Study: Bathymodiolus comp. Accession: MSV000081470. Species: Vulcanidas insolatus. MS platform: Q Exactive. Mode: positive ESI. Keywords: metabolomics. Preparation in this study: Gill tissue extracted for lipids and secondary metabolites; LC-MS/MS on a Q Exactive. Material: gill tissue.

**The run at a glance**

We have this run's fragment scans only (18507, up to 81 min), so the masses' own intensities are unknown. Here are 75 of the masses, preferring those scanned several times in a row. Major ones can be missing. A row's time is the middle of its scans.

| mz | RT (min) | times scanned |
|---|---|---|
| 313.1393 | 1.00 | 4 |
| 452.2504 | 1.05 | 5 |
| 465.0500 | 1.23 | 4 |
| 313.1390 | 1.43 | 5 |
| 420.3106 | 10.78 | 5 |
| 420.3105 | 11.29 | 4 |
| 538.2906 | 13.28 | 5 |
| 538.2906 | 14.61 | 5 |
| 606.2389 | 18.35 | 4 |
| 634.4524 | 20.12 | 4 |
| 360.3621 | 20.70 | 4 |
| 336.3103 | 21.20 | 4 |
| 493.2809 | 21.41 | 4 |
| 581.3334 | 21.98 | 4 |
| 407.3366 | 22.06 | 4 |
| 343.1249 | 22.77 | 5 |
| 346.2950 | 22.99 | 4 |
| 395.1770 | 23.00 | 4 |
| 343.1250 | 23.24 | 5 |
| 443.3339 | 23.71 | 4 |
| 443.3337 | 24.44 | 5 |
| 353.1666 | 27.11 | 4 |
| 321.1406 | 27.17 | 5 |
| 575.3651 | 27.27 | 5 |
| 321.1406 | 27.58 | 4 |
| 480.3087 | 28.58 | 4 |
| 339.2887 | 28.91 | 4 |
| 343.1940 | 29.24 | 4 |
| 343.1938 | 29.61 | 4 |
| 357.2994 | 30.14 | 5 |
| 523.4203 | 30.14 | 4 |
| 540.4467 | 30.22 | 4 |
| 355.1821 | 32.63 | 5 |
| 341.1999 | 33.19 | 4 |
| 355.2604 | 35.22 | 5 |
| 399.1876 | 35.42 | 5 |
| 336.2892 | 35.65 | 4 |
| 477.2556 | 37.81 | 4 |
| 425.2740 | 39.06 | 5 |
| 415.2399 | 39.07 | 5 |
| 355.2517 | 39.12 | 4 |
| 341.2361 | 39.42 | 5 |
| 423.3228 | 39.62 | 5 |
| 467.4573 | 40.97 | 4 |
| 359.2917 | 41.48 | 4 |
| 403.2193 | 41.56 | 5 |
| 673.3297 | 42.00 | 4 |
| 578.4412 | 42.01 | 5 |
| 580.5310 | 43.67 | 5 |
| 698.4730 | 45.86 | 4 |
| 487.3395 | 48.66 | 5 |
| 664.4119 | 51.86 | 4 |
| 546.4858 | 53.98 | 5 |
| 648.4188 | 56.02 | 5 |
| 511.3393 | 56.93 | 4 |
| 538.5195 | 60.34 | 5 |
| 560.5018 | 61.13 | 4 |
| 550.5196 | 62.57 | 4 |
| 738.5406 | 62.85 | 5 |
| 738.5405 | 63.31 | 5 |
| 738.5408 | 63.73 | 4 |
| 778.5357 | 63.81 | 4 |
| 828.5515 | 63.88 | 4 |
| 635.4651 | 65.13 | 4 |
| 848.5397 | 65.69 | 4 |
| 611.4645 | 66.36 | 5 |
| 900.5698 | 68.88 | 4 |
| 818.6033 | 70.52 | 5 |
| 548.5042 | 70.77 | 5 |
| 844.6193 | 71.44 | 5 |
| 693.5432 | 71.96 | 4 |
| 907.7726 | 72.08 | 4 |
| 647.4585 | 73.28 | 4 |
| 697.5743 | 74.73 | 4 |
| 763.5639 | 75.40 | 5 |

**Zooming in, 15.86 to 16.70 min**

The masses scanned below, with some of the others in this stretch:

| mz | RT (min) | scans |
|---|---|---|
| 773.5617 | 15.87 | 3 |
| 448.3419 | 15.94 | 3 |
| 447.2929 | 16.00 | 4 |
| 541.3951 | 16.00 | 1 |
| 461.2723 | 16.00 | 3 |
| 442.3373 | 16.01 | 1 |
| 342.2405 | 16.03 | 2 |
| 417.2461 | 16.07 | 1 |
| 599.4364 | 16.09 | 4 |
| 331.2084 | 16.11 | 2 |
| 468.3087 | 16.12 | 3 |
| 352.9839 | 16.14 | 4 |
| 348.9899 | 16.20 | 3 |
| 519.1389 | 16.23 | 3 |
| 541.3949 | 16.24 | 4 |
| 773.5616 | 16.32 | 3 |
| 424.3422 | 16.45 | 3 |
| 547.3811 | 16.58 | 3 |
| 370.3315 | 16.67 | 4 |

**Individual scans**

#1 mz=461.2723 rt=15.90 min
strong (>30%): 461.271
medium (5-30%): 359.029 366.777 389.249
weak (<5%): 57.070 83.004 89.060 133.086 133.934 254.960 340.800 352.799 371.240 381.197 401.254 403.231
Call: Likely siloxane background ion. A better scan would help confirm this.

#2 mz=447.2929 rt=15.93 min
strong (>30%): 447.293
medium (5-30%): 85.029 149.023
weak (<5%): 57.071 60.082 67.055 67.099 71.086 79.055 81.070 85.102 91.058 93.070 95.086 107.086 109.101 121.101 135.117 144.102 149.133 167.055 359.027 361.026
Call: Likely PPG (7), CC(O)COC(C)COC(C)COC(C)COC(C)COC(C)COC(C)CO (C21H44O8, [M+Na]+). Another ion of the same compound would help confirm this.

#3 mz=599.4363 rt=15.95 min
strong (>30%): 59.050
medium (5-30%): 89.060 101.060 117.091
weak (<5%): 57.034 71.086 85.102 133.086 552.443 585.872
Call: Tentatively CC(O)COC(C)COC(C)COC(C)COC(C)COCC(C)OCC(C)OCC(C)OCC(C)OCC(C)O or a related isomer (C30H62O11, [M+H]+).

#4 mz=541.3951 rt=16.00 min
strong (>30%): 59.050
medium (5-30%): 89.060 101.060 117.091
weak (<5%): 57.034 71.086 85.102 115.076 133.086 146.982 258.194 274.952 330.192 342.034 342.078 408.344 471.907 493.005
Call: Tentatively PPG (9), CC(O)COC(C)COC(C)COC(C)COC(C)COC(C)COC(C)COC(C)COC(C)CO (C27H56O10, [M+H]+). Likely class: Organooxygen compounds.
Candidates for C27H56O10 [M+H]+, with the chance of each: 70% PPG (9), CC(O)COC(C)COC(C)COC(C)COC(C)COC(C)COC(C)COC(C)COC(C)CO; 30% other

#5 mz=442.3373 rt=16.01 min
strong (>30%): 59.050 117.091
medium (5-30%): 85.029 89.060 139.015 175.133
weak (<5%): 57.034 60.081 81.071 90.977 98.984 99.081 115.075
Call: Likely PPG (7), CC(O)COC(C)COC(C)COC(C)COC(C)COC(C)COC(C)CO (C21H44O8, [M+NH4]+).
Candidates for C21H44O8 [M+NH4]+, with the chance of each: 82% PPG (7), CC(O)COC(C)COC(C)COC(C)COC(C)COC(C)COC(C)CO; 3% CC(O)COCC(C)OCC(C)OCC(C)OCC(C)OCC(C)OCC(C)O; 15% other

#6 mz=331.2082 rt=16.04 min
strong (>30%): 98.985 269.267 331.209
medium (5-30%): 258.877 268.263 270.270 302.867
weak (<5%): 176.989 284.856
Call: Ion formula probably C15H32NaO6+. Another ion of the same compound would help confirm this. Much of the strong signal is not assigned to this ion.

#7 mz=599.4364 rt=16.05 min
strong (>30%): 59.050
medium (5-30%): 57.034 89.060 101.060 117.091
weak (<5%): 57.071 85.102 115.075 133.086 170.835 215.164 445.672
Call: Tentatively CC(O)COC(C)COC(C)COC(C)COC(C)COCC(C)OCC(C)OCC(C)OCC(C)OCC(C)O or a related isomer (C30H62O11, [M+H]+). Likely class: Organooxygen compounds.

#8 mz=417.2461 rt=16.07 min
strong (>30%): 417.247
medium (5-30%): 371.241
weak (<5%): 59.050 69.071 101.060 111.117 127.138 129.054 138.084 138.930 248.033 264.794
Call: Ranked ion formulas (unconfirmed): C25H37O3S+, score 0.22. Precursor loses CH2O2 to 371.241. Low-mass fragments fit 111.117 C8H15+, 101.060 C5H9O2+, 69.071 C5H9+.

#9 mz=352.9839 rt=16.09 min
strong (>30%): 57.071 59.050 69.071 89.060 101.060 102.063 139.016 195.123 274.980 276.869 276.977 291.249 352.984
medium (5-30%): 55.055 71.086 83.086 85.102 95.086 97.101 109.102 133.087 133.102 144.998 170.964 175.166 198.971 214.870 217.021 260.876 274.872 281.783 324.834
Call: Low-mass fragments fit 101.060 C5H9O2+, 89.060 C4H9O2+, 69.071 C5H9+, 59.050 C3H7O+, 57.071 C4H9+. Possible markers: 89.060 (polyethylene glycol unit).

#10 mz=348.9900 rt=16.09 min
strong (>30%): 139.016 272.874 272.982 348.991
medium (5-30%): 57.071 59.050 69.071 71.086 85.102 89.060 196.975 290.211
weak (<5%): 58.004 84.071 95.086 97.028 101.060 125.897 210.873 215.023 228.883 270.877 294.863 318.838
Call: Likely Tris(1-chloro-2-propyl)phosphate, CC(CCl)OP(=O)(OC(C)CCl)OC(C)CCl or a close isomer (C9H18Cl3O4P, [M+Na]+). Likely class: Organic phosphoric acids and derivatives.
Candidates for C9H18Cl3O4P [M+Na]+, with the chance of each: 47% Tris(1-chloro-2-propyl)phosphate, CC(CCl)OP(=O)(OC(C)CCl)OC(C)CCl; 9% Tris(3-chloropropyl) phosphate, O=P(OCCCCl)(OCCCCl)OCCCCl; 6% Tris(2-chloropropyl) phosphate, CC(Cl)COP(=O)(OCC(C)Cl)OCC(C)Cl; 5% bis(1-chloropropan-2-yl) 2-chloropropyl phosphate, CC(Cl)COP(=O)(OC(C)CCl)OC(C)CCl; 33% other

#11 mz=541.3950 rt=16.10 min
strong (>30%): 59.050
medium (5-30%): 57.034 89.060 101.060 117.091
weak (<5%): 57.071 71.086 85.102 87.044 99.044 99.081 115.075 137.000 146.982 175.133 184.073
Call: Likely PPG (9), CC(O)COC(C)COC(C)COC(C)COC(C)COC(C)COC(C)COC(C)COC(C)CO (C27H56O10, [M+H]+). Likely class: Organooxygen compounds.
Candidates for C27H56O10 [M+H]+, with the chance of each: 70% PPG (9), CC(O)COC(C)COC(C)COC(C)COC(C)COC(C)COC(C)COC(C)COC(C)CO; 30% other

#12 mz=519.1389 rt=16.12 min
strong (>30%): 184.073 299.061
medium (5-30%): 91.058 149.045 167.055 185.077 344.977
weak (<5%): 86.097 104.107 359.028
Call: Likely metal adduct ion.

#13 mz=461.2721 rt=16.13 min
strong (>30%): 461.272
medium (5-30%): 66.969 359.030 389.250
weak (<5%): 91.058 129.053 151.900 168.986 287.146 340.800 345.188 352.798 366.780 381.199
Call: Likely siloxane background ion. A better scan would help confirm this.

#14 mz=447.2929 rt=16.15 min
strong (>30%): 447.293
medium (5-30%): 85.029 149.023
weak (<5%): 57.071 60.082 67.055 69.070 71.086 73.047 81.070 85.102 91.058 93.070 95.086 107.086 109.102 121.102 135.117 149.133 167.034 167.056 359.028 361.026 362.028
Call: Likely PPG (7), CC(O)COC(C)COC(C)COC(C)COC(C)COC(C)COC(C)CO (C21H44O8, [M+Na]+). Another ion of the same compound would help confirm this.

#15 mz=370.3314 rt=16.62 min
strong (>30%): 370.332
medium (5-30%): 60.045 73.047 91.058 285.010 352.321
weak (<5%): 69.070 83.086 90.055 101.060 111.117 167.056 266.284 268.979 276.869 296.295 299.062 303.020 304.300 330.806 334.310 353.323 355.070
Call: Ion formula probably C22H44NO3+.

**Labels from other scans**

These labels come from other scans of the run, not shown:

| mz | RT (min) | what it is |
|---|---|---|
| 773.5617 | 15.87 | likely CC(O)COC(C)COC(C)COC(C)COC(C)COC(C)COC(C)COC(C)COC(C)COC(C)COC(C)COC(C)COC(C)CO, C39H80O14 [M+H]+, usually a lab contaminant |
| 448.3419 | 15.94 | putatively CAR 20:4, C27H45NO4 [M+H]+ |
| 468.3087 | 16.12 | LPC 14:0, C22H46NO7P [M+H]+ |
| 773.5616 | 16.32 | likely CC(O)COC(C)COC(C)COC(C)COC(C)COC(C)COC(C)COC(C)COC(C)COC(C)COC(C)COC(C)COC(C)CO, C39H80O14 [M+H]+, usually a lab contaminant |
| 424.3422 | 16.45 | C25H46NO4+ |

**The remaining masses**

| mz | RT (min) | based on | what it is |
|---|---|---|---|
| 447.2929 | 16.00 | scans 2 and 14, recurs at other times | likely PPG (7), C21H44O8 [M+Na]+, usually a lab contaminant (perhaps background, or a peak's tail) |
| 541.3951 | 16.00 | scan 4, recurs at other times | tentatively PPG (9), C27H56O10 [M+H]+, usually a lab contaminant (perhaps background, or a peak's tail) |
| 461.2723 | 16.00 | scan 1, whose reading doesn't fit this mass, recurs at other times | not assigned (perhaps background, or a peak's tail) |
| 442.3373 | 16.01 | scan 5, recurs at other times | likely PPG (7), C21H44O8 [M+NH4]+, usually a lab contaminant (perhaps background, or a peak's tail) |
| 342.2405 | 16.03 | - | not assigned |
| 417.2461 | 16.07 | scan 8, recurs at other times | not assigned (perhaps background, or a peak's tail) |
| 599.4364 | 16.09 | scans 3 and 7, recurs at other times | tentatively CC(O)COC(C)COC(C)COC(C)COC(C)COCC(C)OCC(C)OCC(C)OCC(C)OCC(C)O or an isomer, C30H62O11 [M+H]+, usually a lab contaminant (perhaps background, or a peak's tail) |
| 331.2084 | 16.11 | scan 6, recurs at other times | tentatively C15H32NaO6+ (the spectrum may be mixed) (perhaps background, or a peak's tail) |
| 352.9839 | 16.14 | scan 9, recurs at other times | not assigned (perhaps background, or a peak's tail) |
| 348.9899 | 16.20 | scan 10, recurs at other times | likely Tris(1-chloro-2-propyl)phosphate or an isomer, C9H18Cl3O4P [M+Na]+, usually a lab contaminant (perhaps background, or a peak's tail) |
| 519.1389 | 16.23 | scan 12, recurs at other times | probably a metal adduct ion (perhaps background, or a peak's tail) |
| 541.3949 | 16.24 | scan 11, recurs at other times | likely PPG (9), C27H56O10 [M+H]+, usually a lab contaminant (perhaps background, or a peak's tail) |
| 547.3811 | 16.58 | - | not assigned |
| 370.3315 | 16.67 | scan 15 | tentatively C22H44NO3+ |